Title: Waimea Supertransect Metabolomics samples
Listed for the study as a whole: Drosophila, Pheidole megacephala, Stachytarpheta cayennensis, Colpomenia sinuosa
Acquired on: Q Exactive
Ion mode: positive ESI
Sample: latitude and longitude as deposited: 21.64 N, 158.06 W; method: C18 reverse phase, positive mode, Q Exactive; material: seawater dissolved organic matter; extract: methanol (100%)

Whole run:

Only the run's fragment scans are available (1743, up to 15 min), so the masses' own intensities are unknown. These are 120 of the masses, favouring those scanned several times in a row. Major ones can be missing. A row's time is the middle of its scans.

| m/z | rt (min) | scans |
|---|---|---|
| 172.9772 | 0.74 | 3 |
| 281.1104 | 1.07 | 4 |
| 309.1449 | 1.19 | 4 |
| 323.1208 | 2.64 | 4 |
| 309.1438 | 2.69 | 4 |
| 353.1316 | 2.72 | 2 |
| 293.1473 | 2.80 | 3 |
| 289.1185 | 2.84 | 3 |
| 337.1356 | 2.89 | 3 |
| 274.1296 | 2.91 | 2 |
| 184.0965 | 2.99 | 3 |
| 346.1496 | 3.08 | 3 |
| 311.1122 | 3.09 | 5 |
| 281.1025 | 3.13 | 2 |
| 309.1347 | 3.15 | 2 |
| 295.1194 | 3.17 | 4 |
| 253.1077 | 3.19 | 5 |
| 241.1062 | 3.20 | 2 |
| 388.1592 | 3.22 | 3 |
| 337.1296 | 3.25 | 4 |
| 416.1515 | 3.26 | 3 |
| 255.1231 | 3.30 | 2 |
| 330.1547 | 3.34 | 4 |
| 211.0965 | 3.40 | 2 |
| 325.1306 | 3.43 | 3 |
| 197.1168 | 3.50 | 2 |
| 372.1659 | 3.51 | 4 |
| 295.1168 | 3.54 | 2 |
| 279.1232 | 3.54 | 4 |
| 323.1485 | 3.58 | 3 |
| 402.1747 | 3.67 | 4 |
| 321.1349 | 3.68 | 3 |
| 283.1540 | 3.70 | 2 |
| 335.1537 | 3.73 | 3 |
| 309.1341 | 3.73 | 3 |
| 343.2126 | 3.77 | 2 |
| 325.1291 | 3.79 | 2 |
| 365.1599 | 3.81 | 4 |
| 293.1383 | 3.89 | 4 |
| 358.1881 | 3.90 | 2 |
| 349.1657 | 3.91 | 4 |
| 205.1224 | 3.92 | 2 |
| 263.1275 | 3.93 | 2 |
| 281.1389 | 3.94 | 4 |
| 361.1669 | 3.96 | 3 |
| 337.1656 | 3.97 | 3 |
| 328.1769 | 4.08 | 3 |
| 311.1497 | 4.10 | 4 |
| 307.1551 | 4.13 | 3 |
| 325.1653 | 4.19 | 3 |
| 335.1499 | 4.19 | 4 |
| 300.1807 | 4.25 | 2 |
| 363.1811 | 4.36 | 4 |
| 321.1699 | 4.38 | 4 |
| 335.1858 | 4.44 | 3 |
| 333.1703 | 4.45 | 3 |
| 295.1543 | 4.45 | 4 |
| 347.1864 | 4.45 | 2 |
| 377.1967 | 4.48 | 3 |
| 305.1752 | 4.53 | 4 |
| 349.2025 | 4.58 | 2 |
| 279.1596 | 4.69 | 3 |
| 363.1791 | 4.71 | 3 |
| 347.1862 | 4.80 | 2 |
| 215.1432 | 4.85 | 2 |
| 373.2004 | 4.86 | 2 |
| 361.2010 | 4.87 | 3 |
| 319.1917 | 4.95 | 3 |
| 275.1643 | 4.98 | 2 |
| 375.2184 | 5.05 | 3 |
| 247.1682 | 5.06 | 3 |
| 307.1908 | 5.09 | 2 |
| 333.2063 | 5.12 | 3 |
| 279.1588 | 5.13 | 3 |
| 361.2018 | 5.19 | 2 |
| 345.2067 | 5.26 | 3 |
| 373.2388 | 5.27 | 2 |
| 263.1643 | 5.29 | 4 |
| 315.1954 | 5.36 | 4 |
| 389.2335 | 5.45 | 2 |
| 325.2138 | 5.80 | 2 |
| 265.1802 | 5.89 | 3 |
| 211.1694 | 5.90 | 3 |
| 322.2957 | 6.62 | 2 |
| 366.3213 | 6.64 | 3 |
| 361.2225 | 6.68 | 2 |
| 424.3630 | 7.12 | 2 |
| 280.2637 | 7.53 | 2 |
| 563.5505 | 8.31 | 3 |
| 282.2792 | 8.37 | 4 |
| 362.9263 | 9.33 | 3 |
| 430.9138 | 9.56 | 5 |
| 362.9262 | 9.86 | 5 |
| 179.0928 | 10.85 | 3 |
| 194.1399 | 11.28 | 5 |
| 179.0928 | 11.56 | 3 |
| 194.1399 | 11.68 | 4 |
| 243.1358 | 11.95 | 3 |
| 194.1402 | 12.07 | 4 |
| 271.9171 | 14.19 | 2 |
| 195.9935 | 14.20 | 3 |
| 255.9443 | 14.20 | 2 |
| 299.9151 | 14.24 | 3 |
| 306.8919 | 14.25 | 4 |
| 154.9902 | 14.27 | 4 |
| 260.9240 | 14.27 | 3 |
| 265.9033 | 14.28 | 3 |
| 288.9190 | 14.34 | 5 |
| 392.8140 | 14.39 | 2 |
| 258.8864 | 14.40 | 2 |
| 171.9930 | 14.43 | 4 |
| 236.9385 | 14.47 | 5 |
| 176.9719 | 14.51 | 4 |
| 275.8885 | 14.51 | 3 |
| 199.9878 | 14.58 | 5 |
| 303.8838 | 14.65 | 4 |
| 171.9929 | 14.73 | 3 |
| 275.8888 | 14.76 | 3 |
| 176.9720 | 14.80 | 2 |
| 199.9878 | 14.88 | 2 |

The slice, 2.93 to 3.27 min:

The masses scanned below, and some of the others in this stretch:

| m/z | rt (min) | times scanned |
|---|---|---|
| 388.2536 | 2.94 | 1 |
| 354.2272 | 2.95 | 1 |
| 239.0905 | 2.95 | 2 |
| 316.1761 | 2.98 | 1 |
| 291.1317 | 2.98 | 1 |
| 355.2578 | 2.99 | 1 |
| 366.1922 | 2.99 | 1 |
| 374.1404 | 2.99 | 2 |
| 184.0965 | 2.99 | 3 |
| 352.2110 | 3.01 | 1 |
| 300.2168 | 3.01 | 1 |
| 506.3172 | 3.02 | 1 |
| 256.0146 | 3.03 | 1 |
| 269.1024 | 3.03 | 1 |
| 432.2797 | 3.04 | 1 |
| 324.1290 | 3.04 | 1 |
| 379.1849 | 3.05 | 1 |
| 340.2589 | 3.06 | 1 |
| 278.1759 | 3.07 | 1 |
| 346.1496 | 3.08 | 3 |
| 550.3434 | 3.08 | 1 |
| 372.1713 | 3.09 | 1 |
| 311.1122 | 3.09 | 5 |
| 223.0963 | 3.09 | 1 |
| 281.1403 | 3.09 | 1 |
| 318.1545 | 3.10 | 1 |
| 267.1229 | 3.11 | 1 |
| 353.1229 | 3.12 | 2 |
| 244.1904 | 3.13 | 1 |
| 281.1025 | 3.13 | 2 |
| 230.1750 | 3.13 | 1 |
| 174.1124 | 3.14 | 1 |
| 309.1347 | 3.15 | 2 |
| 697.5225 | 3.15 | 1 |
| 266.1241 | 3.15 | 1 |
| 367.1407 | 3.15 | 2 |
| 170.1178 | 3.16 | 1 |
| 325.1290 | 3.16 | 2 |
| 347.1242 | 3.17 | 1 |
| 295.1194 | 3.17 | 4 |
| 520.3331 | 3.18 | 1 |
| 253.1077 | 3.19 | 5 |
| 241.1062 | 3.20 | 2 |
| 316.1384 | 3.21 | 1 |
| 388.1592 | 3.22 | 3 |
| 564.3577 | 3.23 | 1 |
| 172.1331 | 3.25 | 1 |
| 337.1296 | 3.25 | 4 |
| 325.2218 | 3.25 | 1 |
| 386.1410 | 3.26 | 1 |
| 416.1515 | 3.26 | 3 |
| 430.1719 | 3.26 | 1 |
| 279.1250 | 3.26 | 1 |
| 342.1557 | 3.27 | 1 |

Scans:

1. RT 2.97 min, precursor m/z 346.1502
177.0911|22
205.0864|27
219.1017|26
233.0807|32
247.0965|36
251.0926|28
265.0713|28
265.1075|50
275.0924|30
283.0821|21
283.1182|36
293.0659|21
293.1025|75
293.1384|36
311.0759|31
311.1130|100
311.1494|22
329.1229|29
C15H24NO8+; most likely C15H20O8 as [M+NH4]+. No structure assigned. Confidence 0.96.
Fragment ions:
  177.0911: C11H13O2+
  205.0864: C12H13O3+
  219.1017: C13H15O3+
  233.0807: C13H13O4+
  247.0965: C14H15O4+
  251.0926: C13H15O5+
  265.0713: C13H13O6+
  265.1075: C14H17O5+
  275.0924: C15H15O5+
  283.0821: C13H15O7+
  283.1182: C14H19O6+ loss of CH5NO2
  293.1025: C15H17O6+ loss of 2 H2O + NH3
  311.1130: C15H19O7+ loss of H2O + NH3
  329.1229: C15H21O8+ loss of NH3

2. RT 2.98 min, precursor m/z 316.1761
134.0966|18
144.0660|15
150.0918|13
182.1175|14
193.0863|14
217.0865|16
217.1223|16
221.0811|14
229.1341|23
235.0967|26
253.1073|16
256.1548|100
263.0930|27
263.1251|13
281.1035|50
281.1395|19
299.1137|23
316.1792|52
Ion formula probably C15H26NO6+. A better scan would help confirm this. Confidence 0.72.
Fragment ions:
  150.0918: C9H12NO+
  182.1175: C10H16NO2+
  217.0865: C13H13O3+
  217.1223: C14H17O2+
  221.0811: C12H13O4+
  235.0967: C13H15O4+
  253.1073: C13H17O5+
  256.1548: C13H22NO4+ loss of C2H4O2
  281.1395: C15H21O5+ loss of H2O + NH3
  316.1792: precursor

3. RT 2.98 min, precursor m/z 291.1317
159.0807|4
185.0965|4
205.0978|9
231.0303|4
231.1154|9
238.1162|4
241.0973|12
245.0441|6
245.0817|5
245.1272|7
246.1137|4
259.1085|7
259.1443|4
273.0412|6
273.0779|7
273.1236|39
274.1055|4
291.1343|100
Ion formula probably C13H20N2NaO4+. Confidence 0.62.
Fragment ions:
  159.0807: C11H11O+
  205.0978: C11H13N2O2+
  245.1272: C12H18N2NaO2+ loss of CH2O2
  273.1236: C13H18N2NaO3+ loss of H2O
  274.1055: C13H17NNaO4+ loss of NH3
  291.1343: precursor

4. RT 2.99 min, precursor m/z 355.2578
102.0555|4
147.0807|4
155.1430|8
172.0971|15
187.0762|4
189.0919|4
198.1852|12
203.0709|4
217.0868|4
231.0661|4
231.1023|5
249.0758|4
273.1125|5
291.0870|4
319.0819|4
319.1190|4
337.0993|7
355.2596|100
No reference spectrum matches. Tentative formulas, best first: C19H35N2O4+ 0.09. Small ions: 102.0555 C4H8NO2+.

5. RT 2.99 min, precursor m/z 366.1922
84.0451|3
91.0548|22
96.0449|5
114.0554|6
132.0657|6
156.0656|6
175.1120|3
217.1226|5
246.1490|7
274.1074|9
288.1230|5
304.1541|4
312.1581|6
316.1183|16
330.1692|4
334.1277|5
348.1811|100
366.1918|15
Best formula C19H27NO6 as [M+H]+; not identified further.
Fragment ions:
  91.0548: C7H7+
  96.0449: C5H6NO+
  114.0554: C5H8NO2+
  132.0657: C5H10NO3+
  156.0656: C7H10NO3+
  217.1226: C14H17O2+
  246.1490: C15H20NO2+
  288.1230: C16H18NO4+
  348.1811: C19H26NO5+ loss of H2O
  366.1918: precursor

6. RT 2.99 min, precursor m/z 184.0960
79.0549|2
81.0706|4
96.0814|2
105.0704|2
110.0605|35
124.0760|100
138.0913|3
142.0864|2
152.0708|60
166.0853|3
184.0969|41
The ion is C9H14NO3+. Confidence 1.00.
Fragment ions:
  110.0605: C6H8NO+ loss of C3H6O2
  124.0760: C7H10NO+ loss of C2H4O2
  152.0708: C8H10NO2+ loss of CH4O
  184.0969: precursor

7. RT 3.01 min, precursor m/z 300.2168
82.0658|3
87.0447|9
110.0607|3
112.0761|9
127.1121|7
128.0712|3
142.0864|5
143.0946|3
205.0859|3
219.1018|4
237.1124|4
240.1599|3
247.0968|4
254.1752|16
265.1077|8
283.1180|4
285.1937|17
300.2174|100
The ion is C16H30NO4+. Confidence 0.98.
Fragment ions:
  82.0658: C5H8N+
  87.0447: C4H7O2+
  110.0607: C6H8NO+
  112.0761: C6H10NO+
  127.1121: C8H15O+
  128.0712: C6H10NO2+
  142.0864: C7H12NO2+
  240.1599: C13H22NO3+ loss of C3H8O
  254.1752: C14H24NO3+ loss of C2H6O
  300.2174: precursor

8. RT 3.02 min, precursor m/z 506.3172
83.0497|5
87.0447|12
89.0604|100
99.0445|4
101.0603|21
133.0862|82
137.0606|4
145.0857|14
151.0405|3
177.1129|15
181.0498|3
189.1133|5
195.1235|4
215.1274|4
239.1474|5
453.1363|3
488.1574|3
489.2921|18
C21H48NO12+; most likely C21H44O12 as [M+NH4]+. No structure assigned. Confidence 0.98.
Structure candidates for C21H44O12 [M+NH4]+, most likely first:
  OCCOCCOCCOCCOCCOCC(O)COCCOCCOCCOCCO (in silico) 0.06
  OCCOCCOCCOCCOCCOCCOCC(O)COCCOCCOCCO (in silico) 0.06
  other 0.88
Fragment ions:
  83.0497: C5H7O+
  87.0447: C4H7O2+
  89.0604: C4H9O2+
  101.0603: C5H9O2+
  133.0862: C6H13O3+
  145.0857: C7H13O3+
  177.1129: C8H17O4+
  189.1133: C9H17O4+
  195.1235: C8H19O5+
  215.1274: C11H19O4+
  489.2921: C21H45O12+ loss of NH3

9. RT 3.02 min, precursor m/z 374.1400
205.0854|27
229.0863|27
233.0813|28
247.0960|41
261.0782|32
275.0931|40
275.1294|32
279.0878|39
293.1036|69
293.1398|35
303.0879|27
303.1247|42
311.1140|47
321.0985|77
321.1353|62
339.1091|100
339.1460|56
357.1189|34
Probably not a sample metabolite as such: calcium adduct ion, CaC16H29NO4Cl+. Confidence 0.71.

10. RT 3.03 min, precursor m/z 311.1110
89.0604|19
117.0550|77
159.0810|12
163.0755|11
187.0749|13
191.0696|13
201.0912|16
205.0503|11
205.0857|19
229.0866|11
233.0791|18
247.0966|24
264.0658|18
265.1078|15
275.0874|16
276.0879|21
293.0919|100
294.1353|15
Comes out with scan 1, and the two masses fit one molecule, C15H20O8, as [M+NH4]+ there and [M+H-H2O]+ here. Going by this scan only: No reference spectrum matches. No confident formula. Neutral losses: CH2O2 to 265.1078, CH2O2 + H2O to 247.0966. Small ions: 117.0550 C5H9O3+, 89.0604 C4H9O2+.

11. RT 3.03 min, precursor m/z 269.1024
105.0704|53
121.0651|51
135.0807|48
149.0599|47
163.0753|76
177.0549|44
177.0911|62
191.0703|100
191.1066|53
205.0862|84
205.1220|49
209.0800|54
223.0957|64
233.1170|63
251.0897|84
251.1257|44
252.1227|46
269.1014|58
The ion is C13H17O6+. Confidence 1.00.
Fragment ions:
  105.0704: C8H9+
  121.0651: C8H9O+
  135.0807: C9H11O+
  149.0599: C9H9O2+
  163.0753: C10H11O2+
  177.0549: C10H9O3+ loss of C3H8O3
  177.0911: C11H13O2+ loss of C2H4O4
  191.0703: C11H11O3+ loss of C2H6O3
  191.1066: C12H15O2+ loss of CH2O4
  205.0862: C12H13O3+ loss of CH2O2 + H2O
  269.1014: precursor

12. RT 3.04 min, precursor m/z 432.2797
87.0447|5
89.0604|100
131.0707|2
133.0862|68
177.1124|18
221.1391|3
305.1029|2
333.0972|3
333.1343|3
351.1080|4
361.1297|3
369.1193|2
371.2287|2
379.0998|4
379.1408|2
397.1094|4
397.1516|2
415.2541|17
Likely Nonaethylene glycol, OCCOCCOCCOCCOCCOCCOCCOCCOCCO (C18H38O10, [M+NH4]+). Confidence 0.86.
Structure candidates for C18H38O10 [M+NH4]+, most likely first:
  Nonaethylene glycol, OCCOCCOCCOCCOCCOCCOCCOCCOCCO 0.86
  other 0.14
Fragment ions:
  87.0447: C4H7O2+
  89.0604: C4H9O2+ from *CCOCCO
  133.0862: C6H13O3+ from *CCOCCOCCO
  177.1124: C8H17O4+ from *CCOCCOCCOCCO
  415.2541: C18H39O10+ loss of NH3

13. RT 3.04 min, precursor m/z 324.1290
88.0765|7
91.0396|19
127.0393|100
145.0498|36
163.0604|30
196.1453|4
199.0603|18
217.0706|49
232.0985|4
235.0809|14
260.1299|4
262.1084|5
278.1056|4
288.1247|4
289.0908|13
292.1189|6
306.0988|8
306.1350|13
C12H22NO9+; most likely C12H18O9 as [M+NH4]+. No structure assigned. Confidence 0.95.
Structure candidates for C12H18O9 [M+NH4]+, most likely first:
  CC(O)C(=O)OC(C)C(=O)OC(C)C(=O)OC(C)C(=O)O 0.45
  other 0.55
Fragment ions:
  91.0396: C3H7O3+
  127.0393: C6H7O3+
  145.0498: C6H9O4+
  163.0604: C6H11O5+
  199.0603: C9H11O5+
  217.0706: C9H13O6+
  235.0809: C9H15O7+ loss of C3H7NO2

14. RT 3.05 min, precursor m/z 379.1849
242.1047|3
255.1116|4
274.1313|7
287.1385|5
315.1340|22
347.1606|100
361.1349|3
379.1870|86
C19H27N2O6+; most likely C19H26N2O6 as [M+H]+. No structure assigned. Confidence 0.87.
Fragment ions:
  274.1313: C12H20NO6+
  287.1385: C16H19N2O3+ loss of C3H8O3
  315.1340: C17H19N2O4+
  347.1606: C18H23N2O5+ loss of CH4O
  379.1870: precursor

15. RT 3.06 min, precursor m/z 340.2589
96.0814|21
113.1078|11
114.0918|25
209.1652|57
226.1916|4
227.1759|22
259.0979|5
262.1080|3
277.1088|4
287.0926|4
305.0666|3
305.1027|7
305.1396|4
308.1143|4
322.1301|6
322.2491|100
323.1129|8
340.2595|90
[M+H]+ of C18H33N3O3; best candidate, uncertain: O=C1CCCCCNC(=O)CCCCCNC(=O)CCCCCN1. Confidence 0.68. Class: Lactams.
Structure candidates, most likely first:
  O=C1CCCCCNC(=O)CCCCCNC(=O)CCCCCN1 as [M+H]+ 0.68
  6-[6-(6-aminohexanoylamino)hexanoylamino]hexanoic acid, NCCCCCC(=O)NCCCCCC(=O)NCCCCCC(=O)O as [M+H-H2O]+ 0.03
  other 0.29
Fragment ions:
  96.0814: C6H10N+
  113.1078: C6H13N2+
  114.0918: C6H12NO+
  209.1652: C12H21N2O+
  226.1916: C12H24N3O+
  227.1759: C12H23N2O2+
  322.2491: C18H32N3O2+ loss of H2O
  340.2595: precursor

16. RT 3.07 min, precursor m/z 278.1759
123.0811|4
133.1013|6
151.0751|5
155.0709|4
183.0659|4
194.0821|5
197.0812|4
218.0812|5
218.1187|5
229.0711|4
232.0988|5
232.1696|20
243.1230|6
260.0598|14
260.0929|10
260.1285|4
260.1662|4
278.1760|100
C16H24NO3+; most likely C16H23NO3 as [M+H]+. No structure assigned. A better scan would help confirm this. Confidence 0.77.
Fragment ions:
  123.0811: C8H11O+
  133.1013: C10H13+
  151.0751: C9H11O2+
  155.0709: C8H11O3+
  194.0821: C10H12NO3+ loss of C6H12
  218.1187: C13H16NO2+ loss of C3H8O
  232.1696: C15H22NO+ loss of CH2O2
  260.1662: C16H22NO2+ loss of H2O
  278.1760: precursor

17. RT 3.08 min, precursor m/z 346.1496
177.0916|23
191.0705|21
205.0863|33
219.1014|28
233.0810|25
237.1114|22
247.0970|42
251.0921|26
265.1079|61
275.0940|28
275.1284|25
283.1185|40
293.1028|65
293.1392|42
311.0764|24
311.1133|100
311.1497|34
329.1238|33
C15H24NO8+; most likely C15H20O8 as [M+NH4]+. No structure assigned. Confidence 0.96.
Fragment ions:
  177.0916: C11H13O2+
  205.0863: C12H13O3+
  219.1014: C13H15O3+
  233.0810: C13H13O4+
  247.0970: C14H15O4+
  251.0921: C13H15O5+
  265.1079: C14H17O5+
  275.0940: C15H15O5+
  283.1185: C14H19O6+ loss of CH5NO2
  293.1028: C15H17O6+ loss of 2 H2O + NH3
  311.1133: C15H19O7+ loss of H2O + NH3
  329.1238: C15H21O8+ loss of NH3

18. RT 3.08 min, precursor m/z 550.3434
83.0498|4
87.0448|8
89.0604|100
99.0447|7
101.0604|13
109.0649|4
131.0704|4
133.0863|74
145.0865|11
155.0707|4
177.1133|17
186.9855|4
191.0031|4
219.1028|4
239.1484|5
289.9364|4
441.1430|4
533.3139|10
Tentatively OCCOCCOCCOCC(COCCOCCO)(COCCOCCO)COCCOCCO or a related isomer (C23H48O13, [M+NH4]+). Confidence 0.51.
Fragment ions:
  87.0448: C4H7O2+
  89.0604: C4H9O2+
  99.0447: C5H7O2+
  101.0604: C5H9O2+
  109.0649: C7H9O+
  133.0863: C6H13O3+
  145.0865: C7H13O3+
  155.0707: C8H11O3+
  177.1133: C8H17O4+
  219.1028: C13H15O3+
  239.1484: C10H23O6+

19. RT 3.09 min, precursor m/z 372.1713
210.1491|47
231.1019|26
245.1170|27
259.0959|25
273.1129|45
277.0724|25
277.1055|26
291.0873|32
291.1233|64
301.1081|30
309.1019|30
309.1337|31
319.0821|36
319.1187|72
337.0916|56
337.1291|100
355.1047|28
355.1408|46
Likely metal adduct ion. Confidence 0.80.

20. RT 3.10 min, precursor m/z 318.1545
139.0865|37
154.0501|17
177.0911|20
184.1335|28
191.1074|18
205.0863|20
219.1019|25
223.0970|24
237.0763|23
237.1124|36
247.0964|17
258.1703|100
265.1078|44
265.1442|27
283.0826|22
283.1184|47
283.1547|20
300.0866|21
The ion is C14H24NO7+. Confidence 0.99.
Fragment ions:
  154.0501: C7H8NO3+
  177.0911: C11H13O2+
  184.1335: C10H18NO2+
  191.1074: C12H15O2+
  205.0863: C12H13O3+
  219.1019: C13H15O3+
  223.0970: C12H15O4+
  237.0763: C12H13O5+
  237.1124: C13H17O4+
  247.0964: C14H15O4+
  265.1078: C14H17O5+ loss of 2 H2O + NH3
  283.1184: C14H19O6+ loss of H2O + NH3

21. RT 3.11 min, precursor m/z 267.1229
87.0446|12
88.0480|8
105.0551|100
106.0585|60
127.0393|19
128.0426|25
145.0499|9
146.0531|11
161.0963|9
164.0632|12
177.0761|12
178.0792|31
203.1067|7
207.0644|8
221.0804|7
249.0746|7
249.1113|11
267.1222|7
The ion is C14H19O5+. A better scan would help confirm this. Confidence 0.94.
Fragment ions:
  87.0446: C4H7O2+
  105.0551: C4H9O3+
  127.0393: C6H7O3+
  145.0499: C6H9O4+
  161.0963: C11H13O+
  164.0632: C13H8+•
  177.0761: C7H13O5+ loss of C7H6
  178.0792: C14H10+•
  203.1067: C13H15O2+ loss of CH2O2 + H2O
  221.0804: C12H13O4+ loss of C2H6O
  267.1222: precursor

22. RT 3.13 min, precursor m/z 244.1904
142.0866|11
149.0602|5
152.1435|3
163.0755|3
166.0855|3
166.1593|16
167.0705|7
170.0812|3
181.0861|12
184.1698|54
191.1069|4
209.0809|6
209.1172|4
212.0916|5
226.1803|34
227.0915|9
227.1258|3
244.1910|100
C13H26NO3+; most likely C13H25NO3 as [M+H]+. No structure assigned. Confidence 0.82.
Structure candidates for C13H25NO3 [M+H]+, most likely first:
  11-acetamidoundecanoic acid, CC(=O)NCCCCCCCCCCC(=O)O 0.18
  10-acetamido-3-methyldecanoic acid, CC(=O)NCCCCCCCC(C)CC(=O)O 0.03
  other 0.79
Fragment ions:
  142.0866: C7H12NO2+
  152.1435: C10H18N+ loss of C3H8O3
  166.1593: C11H20N+ loss of C2H6O3
  184.1698: C11H22NO+ loss of C2H4O2
  226.1803: C13H24NO2+ loss of H2O
  244.1910: precursor

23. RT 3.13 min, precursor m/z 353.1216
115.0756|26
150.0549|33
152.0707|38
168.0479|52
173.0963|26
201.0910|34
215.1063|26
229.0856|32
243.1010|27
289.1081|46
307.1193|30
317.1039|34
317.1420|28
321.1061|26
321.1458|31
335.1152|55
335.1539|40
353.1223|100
Ion formula probably C17H21O8+. A better scan would help confirm this. Confidence 0.75.
Fragment ions:
  115.0756: C6H11O2+
  173.0963: C12H13O+
  201.0910: C13H13O2+
  215.1063: C14H15O2+
  229.0856: C14H13O3+
  243.1010: C15H15O3+
  289.1081: C16H17O5+ loss of CH2O2 + H2O
  307.1193: C16H19O6+ loss of CH2O2
  317.1039: C17H17O6+ loss of 2 H2O
  335.1152: C17H19O7+ loss of H2O
  353.1223: precursor

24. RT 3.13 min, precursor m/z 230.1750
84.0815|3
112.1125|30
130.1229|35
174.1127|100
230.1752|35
Likely Icaridin, CCC(C)OC(=O)N1CCCCC1CCO (C12H23NO3, [M+H]+). Confidence 0.81.
Structure candidates for C12H23NO3 [M+H]+, most likely first:
  Icaridin, CCC(C)OC(=O)N1CCCCC1CCO 0.81
  other 0.19
Fragment ions:
  112.1125: C7H14N+
  130.1229: C7H16NO+ from *N1CCCCC1CCO
  174.1127: C8H16NO3+ from *OC(=O)N1CCCCC1CCO
  230.1752: precursor

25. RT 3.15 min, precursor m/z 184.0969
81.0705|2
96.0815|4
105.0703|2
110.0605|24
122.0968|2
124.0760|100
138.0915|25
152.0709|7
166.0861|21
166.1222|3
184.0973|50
The ion is C9H14NO3+. Confidence 1.00.
Fragment ions:
  110.0605: C6H8NO+ loss of C3H6O2
  124.0760: C7H10NO+ loss of C2H4O2
  138.0915: C8H12NO+ loss of CH2O2
  152.0709: C8H10NO2+ loss of CH4O
  166.0861: C9H12NO2+ loss of H2O
  184.0973: precursor

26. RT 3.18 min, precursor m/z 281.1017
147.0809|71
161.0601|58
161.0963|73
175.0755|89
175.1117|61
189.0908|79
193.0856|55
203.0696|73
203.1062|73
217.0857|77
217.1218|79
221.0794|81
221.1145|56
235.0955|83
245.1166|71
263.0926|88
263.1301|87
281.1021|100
The ion is C14H17O6+. Confidence 0.94.
Fragment ions:
  147.0809: C10H11O+
  161.0601: C10H9O2+
  161.0963: C11H13O+
  175.0755: C11H11O2+
  175.1117: C12H15O+
  189.0908: C12H13O2+ loss of C2H4O4
  193.0856: C11H13O3+ loss of C3H4O3
  203.1062: C13H15O2+ loss of CH2O4
  217.0857: C13H13O3+ loss of CH2O2 + H2O
  263.0926: C14H15O5+ loss of H2O
  281.1021: precursor

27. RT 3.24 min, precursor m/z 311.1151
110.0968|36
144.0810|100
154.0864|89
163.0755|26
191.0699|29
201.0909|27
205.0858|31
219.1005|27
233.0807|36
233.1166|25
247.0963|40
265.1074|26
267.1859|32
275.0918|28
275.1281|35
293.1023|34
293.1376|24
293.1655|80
This mass peaks at the same time as that of scan 1, and together they fit one molecule, C15H20O8, as [M+NH4]+ there and [M+H-H2O]+ here. So this ion is probably C15H19O7+.
Fragment ions:
  163.0755: C10H11O2+
  191.0699: C11H11O3+
  201.0909: C13H13O2+
  205.0858: C12H13O3+
  233.0807: C13H13O4+ loss of C2H6O3
  233.1166: C14H17O3+ loss of CH2O4
  247.0963: C14H15O4+ loss of CH2O2 + H2O
  265.1074: C14H17O5+ loss of CH2O2
  275.0918: C15H15O5+ loss of 2 H2O
  293.1023: C15H17O6+ loss of H2O

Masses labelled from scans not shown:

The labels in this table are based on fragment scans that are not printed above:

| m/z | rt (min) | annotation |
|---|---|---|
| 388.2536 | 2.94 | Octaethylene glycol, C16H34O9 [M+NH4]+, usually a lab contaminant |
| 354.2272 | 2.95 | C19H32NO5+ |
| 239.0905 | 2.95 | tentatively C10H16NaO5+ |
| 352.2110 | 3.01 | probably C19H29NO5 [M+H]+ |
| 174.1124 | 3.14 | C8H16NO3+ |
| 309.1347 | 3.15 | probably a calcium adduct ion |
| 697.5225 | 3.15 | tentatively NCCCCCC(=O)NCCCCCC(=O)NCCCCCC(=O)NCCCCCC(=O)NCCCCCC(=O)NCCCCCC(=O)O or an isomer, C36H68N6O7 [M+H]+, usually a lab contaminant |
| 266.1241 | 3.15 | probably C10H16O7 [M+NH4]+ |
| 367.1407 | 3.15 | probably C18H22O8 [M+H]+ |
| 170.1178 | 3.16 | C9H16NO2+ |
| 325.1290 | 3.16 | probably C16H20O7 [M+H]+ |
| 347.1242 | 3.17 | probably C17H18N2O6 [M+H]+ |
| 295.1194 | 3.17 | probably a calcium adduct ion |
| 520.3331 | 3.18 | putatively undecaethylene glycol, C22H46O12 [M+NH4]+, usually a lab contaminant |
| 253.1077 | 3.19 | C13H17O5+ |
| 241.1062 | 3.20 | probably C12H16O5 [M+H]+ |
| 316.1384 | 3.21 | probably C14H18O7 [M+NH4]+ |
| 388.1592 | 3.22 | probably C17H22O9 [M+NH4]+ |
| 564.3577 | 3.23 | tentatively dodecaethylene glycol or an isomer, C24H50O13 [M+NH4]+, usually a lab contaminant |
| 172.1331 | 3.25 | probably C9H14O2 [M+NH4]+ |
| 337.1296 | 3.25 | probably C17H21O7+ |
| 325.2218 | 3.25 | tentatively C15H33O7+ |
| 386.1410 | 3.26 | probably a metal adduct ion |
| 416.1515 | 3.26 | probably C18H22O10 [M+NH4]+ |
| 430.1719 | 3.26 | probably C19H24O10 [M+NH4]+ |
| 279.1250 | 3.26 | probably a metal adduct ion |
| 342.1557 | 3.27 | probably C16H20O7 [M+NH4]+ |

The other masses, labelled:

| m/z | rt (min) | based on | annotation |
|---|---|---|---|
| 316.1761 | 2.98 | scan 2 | tentatively C15H26NO6+ |
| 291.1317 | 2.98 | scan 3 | tentatively C13H20N2NaO4+ |
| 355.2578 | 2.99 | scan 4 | unlabelled |
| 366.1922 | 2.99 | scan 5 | probably C19H27NO6 [M+H]+ |
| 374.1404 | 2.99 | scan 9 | probably a calcium adduct ion |
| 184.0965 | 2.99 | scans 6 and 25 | C9H14NO3+ |
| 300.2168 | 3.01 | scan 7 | C16H30NO4+ |
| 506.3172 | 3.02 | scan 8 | probably C21H44O12 [M+NH4]+, in a PEG-type series, so probably a contaminant |
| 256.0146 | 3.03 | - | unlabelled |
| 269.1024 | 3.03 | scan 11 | C13H17O6+ |
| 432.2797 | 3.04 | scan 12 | likely Nonaethylene glycol, C18H38O10 [M+NH4]+, usually a lab contaminant |
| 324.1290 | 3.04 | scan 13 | probably C12H18O9 [M+NH4]+ |
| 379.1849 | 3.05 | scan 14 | probably C19H26N2O6 [M+H]+ |
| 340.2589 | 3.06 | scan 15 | tentatively O=C1CCCCCNC(=O)CCCCCNC(=O)CCCCCN1, C18H33N3O3 [M+H]+, usually a lab contaminant |
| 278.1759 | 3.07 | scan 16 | probably C16H23NO3 [M+H]+ |
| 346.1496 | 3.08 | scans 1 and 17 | probably C15H20O8 [M+NH4]+ |
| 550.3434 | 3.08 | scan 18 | tentatively OCCOCCOCCOCC(COCCOCCO)(COCCOCCO)COCCOCCO or an isomer, C23H48O13 [M+NH4]+, usually a lab contaminant |
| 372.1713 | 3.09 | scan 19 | probably a metal adduct ion |
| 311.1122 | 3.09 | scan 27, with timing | probably [M+H-H2O]+ of the molecule that gives 346.1496 (C15H20O8) |
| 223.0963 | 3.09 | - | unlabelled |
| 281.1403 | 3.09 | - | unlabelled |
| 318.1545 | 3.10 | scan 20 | C14H24NO7+ |
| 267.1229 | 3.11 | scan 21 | probably C14H19O5+ |
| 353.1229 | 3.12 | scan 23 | tentatively C17H21O8+ |
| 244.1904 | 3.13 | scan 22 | probably C13H25NO3 [M+H]+ |
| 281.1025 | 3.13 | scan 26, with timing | probably [M+H-H2O]+ of the molecule that gives 316.1384 (C14H18O7) |
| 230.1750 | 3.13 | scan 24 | likely Icaridin, C12H23NO3 [M+H]+ |

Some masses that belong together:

- At 3.08 min, 2 masses probably come from one molecule, C15H20O8: 346.1496 [M+NH4]+ and 311.1122 [M+H-H2O]+.
- At 3.21 min, 2 masses probably come from one molecule, C14H18O7: 316.1384 [M+NH4]+ and 281.1025 [M+H-H2O]+.